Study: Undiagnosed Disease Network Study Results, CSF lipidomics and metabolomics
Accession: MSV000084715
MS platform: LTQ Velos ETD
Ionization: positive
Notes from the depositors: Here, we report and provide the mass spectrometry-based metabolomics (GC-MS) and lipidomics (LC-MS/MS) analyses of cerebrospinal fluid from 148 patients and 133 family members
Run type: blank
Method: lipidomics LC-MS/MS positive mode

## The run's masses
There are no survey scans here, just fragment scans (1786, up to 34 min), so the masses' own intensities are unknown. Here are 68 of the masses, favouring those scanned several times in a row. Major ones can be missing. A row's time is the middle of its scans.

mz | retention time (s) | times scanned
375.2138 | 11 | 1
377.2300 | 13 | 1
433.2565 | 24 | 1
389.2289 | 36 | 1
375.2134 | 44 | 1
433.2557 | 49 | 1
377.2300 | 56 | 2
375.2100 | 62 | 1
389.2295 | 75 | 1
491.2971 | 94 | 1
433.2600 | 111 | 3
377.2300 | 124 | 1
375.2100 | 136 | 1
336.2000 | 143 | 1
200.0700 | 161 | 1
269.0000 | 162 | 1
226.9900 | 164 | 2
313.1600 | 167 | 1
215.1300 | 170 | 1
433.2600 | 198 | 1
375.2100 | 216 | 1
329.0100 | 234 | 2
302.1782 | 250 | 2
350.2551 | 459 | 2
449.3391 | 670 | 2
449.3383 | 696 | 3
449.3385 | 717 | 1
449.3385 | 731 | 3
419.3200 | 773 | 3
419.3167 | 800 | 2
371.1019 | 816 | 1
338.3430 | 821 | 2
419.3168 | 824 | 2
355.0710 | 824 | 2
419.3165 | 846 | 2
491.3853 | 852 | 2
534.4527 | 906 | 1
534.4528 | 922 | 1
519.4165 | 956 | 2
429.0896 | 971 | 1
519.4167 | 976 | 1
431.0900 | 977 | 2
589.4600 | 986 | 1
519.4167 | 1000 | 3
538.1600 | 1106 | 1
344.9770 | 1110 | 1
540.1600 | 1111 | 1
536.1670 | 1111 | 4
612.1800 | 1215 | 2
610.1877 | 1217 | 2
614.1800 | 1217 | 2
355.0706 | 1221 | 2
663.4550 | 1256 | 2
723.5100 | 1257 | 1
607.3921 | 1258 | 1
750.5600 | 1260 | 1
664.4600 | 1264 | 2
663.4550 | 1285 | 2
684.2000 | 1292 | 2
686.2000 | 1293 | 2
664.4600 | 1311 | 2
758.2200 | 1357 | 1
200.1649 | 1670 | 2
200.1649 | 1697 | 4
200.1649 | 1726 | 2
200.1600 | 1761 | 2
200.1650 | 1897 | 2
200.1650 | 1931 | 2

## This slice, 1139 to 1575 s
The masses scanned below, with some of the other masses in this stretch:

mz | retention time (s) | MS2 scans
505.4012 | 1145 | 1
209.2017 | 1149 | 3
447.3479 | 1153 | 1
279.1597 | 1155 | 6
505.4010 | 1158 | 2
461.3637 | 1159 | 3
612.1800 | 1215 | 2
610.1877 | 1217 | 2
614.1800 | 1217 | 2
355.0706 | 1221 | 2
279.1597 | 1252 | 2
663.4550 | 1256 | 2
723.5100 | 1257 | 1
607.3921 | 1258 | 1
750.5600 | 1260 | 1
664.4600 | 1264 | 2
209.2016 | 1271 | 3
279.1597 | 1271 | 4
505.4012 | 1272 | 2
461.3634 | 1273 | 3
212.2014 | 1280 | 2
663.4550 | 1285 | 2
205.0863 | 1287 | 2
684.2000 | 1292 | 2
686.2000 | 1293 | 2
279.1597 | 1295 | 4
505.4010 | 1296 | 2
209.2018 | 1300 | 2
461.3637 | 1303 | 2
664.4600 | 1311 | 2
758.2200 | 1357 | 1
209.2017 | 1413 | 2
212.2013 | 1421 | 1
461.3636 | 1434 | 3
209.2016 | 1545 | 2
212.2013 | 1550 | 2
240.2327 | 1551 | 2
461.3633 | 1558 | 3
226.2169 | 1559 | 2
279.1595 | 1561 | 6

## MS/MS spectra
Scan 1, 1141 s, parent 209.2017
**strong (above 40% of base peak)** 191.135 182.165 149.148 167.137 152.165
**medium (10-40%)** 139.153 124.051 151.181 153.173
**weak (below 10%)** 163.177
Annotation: The ion is C13H25N2+. This scan alone may not settle the call.

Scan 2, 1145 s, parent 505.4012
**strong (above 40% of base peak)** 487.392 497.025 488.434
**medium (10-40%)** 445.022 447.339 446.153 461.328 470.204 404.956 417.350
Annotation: Tentative composition C30H53N2O4+. This scan alone may not settle the call.

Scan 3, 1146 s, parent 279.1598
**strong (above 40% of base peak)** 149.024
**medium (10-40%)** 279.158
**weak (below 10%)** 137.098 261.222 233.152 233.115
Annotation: Tentatively Dibutyl phthalate, CCCCOC(=O)c1ccccc1C(=O)OCCCC or a related isomer (C16H22O4, [M+H]+). Class: Benzene and substituted derivatives.
Annotated peaks:
  149.024 C8H5O3+
  279.158 C16H23O4+ precursor

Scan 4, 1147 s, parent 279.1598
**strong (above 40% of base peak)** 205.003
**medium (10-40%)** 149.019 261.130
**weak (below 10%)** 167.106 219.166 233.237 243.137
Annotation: The ion is C16H23O4+. This scan alone may not settle the call. Some main peaks are unassigned, so the spectrum may be mixed.

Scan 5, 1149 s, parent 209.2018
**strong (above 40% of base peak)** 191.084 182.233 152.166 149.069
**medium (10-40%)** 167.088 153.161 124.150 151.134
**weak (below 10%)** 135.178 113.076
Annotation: The ion is C13H25N2+. This scan alone may not settle the call.

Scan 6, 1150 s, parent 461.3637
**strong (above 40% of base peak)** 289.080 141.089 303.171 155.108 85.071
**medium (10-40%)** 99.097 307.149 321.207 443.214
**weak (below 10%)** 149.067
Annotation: Tentative composition C29H49O4+. This scan alone may not settle the call. Some main peaks are unassigned, so the spectrum may be mixed.

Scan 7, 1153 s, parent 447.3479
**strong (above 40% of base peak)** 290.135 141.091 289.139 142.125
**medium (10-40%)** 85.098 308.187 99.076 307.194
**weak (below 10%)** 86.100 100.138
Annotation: Tentative composition C28H47O4+. This scan alone may not settle the call. Some main peaks are unassigned, so the spectrum may be mixed.

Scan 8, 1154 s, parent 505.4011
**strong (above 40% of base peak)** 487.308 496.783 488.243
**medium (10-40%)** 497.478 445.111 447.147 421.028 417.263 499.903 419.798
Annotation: Tentative composition C30H53N2O4+. This scan alone may not settle the call.

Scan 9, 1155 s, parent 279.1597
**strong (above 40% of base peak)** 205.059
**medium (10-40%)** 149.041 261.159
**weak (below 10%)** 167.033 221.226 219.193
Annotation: The ion is C16H23O4+. This scan alone may not settle the call. Some main peaks are unassigned, so the spectrum may be mixed.

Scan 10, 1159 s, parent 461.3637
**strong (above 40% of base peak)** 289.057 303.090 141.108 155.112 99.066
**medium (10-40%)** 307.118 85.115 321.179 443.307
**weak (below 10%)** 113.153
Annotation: The ion is C29H49O4+. This scan alone may not settle the call. Some main peaks are unassigned, so the spectrum may be mixed.

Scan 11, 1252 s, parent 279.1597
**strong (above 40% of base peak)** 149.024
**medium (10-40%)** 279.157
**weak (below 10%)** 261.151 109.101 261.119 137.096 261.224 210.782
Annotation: Tentatively Dibutyl phthalate, CCCCOC(=O)c1ccccc1C(=O)OCCCC or a related isomer (C16H22O4, [M+H]+). Class: Benzene and substituted derivatives.
Annotated peaks:
  149.024 C8H5O3+
  279.157 C16H23O4+ precursor

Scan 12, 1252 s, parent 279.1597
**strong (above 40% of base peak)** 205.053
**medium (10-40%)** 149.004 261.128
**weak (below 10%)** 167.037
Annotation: The ion is C16H23O4+. This scan alone may not settle the call. Some main peaks are unassigned, so the spectrum may be mixed.

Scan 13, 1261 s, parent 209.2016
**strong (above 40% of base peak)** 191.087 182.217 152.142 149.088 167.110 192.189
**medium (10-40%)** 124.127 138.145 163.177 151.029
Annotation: The ion is C13H25N2+. This scan alone may not settle the call.

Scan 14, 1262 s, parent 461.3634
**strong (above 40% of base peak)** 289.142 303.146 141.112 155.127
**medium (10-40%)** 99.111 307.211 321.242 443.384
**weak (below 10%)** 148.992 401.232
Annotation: The ion is C29H49O4+. This scan alone may not settle the call. Some main peaks are unassigned, so the spectrum may be mixed.

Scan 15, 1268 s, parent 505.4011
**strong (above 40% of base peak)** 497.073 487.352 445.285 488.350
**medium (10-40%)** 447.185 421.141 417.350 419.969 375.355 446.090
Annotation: Tentative composition C30H53N2O4+. This scan alone may not settle the call.

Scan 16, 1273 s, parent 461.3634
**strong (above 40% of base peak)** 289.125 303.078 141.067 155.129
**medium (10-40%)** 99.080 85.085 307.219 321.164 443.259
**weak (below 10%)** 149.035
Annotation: The ion is C29H49O4+. This scan alone may not settle the call. Some main peaks are unassigned, so the spectrum may be mixed.

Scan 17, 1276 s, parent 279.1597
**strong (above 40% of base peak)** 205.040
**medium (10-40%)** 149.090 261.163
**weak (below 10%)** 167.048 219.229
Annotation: The ion is C16H23O4+. This scan alone may not settle the call. Some main peaks are unassigned, so the spectrum may be mixed.

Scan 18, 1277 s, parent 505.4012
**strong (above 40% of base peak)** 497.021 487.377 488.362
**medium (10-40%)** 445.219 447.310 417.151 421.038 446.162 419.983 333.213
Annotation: Tentative composition C30H53N2O4+. This scan alone may not settle the call.

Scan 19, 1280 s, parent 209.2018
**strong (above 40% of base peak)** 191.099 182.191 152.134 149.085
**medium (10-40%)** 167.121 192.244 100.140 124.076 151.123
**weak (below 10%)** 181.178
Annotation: The ion is C13H25N2+. This scan alone may not settle the call.

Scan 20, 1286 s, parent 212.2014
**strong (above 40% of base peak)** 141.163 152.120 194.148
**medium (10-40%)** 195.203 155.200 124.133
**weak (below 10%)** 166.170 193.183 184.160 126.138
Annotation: Tentative composition C13H26NO+.
Annotated peaks:
  141.163 C10H21+ (C3H5NO lost)

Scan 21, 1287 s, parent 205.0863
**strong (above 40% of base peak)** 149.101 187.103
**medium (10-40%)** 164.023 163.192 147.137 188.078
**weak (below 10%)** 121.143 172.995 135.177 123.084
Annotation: Tentative composition C12H13O3+. This scan alone may not settle the call. Some main peaks are unassigned, so the spectrum may be mixed.

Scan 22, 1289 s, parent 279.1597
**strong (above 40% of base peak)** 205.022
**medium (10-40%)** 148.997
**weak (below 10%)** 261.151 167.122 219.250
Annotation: The ion is C16H23O4+. This scan alone may not settle the call. Some main peaks are unassigned, so the spectrum may be mixed.

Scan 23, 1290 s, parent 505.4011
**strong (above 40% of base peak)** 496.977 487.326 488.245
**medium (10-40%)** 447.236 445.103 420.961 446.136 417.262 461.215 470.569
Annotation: Tentative composition C30H53N2O4+. This scan alone may not settle the call.

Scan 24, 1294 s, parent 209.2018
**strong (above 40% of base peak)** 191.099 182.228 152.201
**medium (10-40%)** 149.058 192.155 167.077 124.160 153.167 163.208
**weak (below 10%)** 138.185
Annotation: The ion is C13H25N2+. This scan alone may not settle the call.

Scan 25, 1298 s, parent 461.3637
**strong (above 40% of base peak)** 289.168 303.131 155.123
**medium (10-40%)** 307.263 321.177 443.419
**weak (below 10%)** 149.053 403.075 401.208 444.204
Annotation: Tentative composition C29H49O4+. This scan alone may not settle the call. Some main peaks are unassigned, so the spectrum may be mixed.

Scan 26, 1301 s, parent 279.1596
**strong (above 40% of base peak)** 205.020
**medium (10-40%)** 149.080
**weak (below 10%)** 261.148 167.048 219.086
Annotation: The ion is C16H23O4+. This scan alone may not settle the call. Some main peaks are unassigned, so the spectrum may be mixed.

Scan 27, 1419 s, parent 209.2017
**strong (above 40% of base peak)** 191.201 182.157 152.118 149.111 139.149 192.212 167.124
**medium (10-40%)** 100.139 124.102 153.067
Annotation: The ion is C13H25N2+. This scan alone may not settle the call.

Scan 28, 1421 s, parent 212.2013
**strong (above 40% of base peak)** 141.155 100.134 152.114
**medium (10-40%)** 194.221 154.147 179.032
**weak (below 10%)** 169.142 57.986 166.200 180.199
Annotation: Tentative composition C13H26NO+. This scan alone may not settle the call.

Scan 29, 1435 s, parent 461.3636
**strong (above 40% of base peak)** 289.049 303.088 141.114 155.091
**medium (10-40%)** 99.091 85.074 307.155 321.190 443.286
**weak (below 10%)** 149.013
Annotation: The ion is C29H49O4+. This scan alone may not settle the call. Some main peaks are unassigned, so the spectrum may be mixed.

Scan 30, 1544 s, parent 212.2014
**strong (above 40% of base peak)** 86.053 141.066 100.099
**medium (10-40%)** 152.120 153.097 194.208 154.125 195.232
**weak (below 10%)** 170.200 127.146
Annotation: Tentative composition C13H26NO+. This scan alone may not settle the call.

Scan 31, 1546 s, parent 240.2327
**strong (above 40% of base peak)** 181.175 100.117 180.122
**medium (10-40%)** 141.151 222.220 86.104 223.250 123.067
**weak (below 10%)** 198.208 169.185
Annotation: Tentative composition C15H30NO+. This scan alone may not settle the call.

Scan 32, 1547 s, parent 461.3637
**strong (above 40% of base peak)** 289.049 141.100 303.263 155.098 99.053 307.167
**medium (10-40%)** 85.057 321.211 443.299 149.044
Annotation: Tentative composition C29H49O4+. This scan alone may not settle the call. Some main peaks are unassigned, so the spectrum may be mixed.

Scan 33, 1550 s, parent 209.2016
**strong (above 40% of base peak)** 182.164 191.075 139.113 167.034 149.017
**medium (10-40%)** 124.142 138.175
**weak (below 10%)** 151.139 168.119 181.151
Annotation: The ion is C13H25N2+. This scan alone may not settle the call.

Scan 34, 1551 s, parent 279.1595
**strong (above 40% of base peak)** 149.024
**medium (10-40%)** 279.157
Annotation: C16H23O4+; most likely C16H22O4 as [M+H]+. No structure assigned. Class: Benzene and substituted derivatives.
Annotated peaks:
  149.024 C8H5O3+
  279.157 C16H23O4+ precursor
Possible structures for C16H22O4 [M+H]+ (probability):
  Diisobutyl phthalate, CC(C)COC(=O)c1ccccc1C(=O)OCC(C)C, p=0.18
  Octyl hydrogen phthalate, CCCCCCCCOC(=O)c1ccccc1C(=O)O, p=0.06
  Dibutyl phthalate, CCCCOC(=O)c1ccccc1C(=O)OCCCC, p=0.06
  other, p=0.70

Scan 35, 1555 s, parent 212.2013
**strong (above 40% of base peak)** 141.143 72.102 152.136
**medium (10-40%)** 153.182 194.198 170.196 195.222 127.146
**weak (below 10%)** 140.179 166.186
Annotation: Tentative composition C13H26NO+. This scan alone may not settle the call.

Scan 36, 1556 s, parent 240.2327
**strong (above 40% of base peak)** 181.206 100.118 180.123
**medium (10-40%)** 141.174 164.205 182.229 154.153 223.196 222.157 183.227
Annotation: Tentative composition C15H30NO+. This scan alone may not settle the call.

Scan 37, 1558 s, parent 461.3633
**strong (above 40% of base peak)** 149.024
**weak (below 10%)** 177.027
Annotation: Tentative composition C29H49O4+.
Annotated peaks:
  149.024 C8H5O3+

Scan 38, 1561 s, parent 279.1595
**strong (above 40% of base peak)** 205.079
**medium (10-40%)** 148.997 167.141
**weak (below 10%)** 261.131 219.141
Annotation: The ion is C16H23O4+. This scan alone may not settle the call. Some main peaks are unassigned, so the spectrum may be mixed.

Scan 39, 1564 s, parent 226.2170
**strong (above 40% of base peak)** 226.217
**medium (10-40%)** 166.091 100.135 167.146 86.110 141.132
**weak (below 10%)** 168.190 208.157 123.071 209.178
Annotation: Tentative composition C14H28NO+. This scan alone may not settle the call.

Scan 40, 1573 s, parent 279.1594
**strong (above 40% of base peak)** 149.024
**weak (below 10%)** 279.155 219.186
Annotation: C16H23O4+; most likely C16H22O4 as [M+H]+. No structure assigned.
Annotated peaks:
  149.024 C8H5O3+
Possible structures for C16H22O4 [M+H]+ (probability):
  Diisobutyl phthalate, CC(C)COC(=O)c1ccccc1C(=O)OCC(C)C, p=0.26
  Dibutyl phthalate, CCCCOC(=O)c1ccccc1C(=O)OCCCC, p=0.05
  Octyl hydrogen phthalate, CCCCCCCCOC(=O)c1ccccc1C(=O)O, p=0.05
  other, p=0.64

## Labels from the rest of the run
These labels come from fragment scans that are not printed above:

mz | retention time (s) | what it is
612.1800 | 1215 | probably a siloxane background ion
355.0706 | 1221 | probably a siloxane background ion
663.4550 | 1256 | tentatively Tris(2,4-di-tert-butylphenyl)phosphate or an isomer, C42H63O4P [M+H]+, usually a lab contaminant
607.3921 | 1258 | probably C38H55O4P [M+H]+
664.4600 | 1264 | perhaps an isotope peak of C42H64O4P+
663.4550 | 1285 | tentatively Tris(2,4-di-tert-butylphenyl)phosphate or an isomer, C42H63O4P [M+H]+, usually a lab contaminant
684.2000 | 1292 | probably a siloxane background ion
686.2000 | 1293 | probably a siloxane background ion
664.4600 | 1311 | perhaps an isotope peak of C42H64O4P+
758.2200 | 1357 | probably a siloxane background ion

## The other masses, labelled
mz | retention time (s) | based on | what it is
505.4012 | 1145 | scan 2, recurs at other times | tentatively C30H53N2O4+ (perhaps background, or a peak's tail)
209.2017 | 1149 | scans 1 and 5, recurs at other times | probably C13H25N2+ (perhaps background, or a peak's tail)
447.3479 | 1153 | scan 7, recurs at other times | tentatively C28H47O4+ (the spectrum may be mixed) (perhaps background, or a peak's tail)
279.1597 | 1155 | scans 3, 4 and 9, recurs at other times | tentatively Dibutyl phthalate or an isomer, C16H22O4 [M+H]+, usually a lab contaminant (perhaps background, or a peak's tail)
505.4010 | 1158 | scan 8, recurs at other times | tentatively C30H53N2O4+ (perhaps background, or a peak's tail)
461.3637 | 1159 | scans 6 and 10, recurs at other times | tentatively C29H49O4+ (the spectrum may be mixed) (perhaps background, or a peak's tail)
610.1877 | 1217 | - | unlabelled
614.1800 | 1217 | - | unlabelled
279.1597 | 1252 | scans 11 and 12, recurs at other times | tentatively Dibutyl phthalate or an isomer, C16H22O4 [M+H]+, usually a lab contaminant (perhaps background, or a peak's tail)
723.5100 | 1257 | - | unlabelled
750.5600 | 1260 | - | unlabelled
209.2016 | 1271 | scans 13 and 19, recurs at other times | probably C13H25N2+ (perhaps background, or a peak's tail)
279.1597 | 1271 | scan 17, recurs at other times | probably C16H23O4+ (the spectrum may be mixed) (perhaps background, or a peak's tail)
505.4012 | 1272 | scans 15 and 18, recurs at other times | tentatively C30H53N2O4+ (perhaps background, or a peak's tail)
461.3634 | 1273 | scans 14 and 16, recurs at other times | probably C29H49O4+ (the spectrum may be mixed) (perhaps background, or a peak's tail)
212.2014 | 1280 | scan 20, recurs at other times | tentatively C13H26NO+ (perhaps background, or a peak's tail)
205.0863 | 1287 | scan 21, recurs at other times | tentatively C12H13O3+ (the spectrum may be mixed) (perhaps background, or a peak's tail)
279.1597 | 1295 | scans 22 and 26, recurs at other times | probably C16H23O4+ (the spectrum may be mixed) (perhaps background, or a peak's tail)
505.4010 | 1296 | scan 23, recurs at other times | tentatively C30H53N2O4+ (perhaps background, or a peak's tail)
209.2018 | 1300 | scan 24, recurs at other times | probably C13H25N2+ (perhaps background, or a peak's tail)
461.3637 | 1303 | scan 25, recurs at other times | tentatively C29H49O4+ (the spectrum may be mixed) (perhaps background, or a peak's tail)
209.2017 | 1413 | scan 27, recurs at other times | probably C13H25N2+ (perhaps background, or a peak's tail)
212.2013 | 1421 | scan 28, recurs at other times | tentatively C13H26NO+ (perhaps background, or a peak's tail)
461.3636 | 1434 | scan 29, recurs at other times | probably C29H49O4+ (the spectrum may be mixed) (perhaps background, or a peak's tail)
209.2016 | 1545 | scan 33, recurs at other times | probably C13H25N2+ (perhaps background, or a peak's tail)
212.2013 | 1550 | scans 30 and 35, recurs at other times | tentatively C13H26NO+ (perhaps background, or a peak's tail)
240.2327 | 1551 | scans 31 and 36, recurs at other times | tentatively C15H30NO+ (perhaps background, or a peak's tail)
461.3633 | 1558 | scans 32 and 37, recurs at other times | tentatively C29H49O4+ (the spectrum may be mixed) (perhaps background, or a peak's tail)
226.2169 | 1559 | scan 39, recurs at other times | tentatively C14H28NO+ (perhaps background, or a peak's tail)
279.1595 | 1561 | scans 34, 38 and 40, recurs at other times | probably C16H22O4 [M+H]+ (perhaps background, or a peak's tail)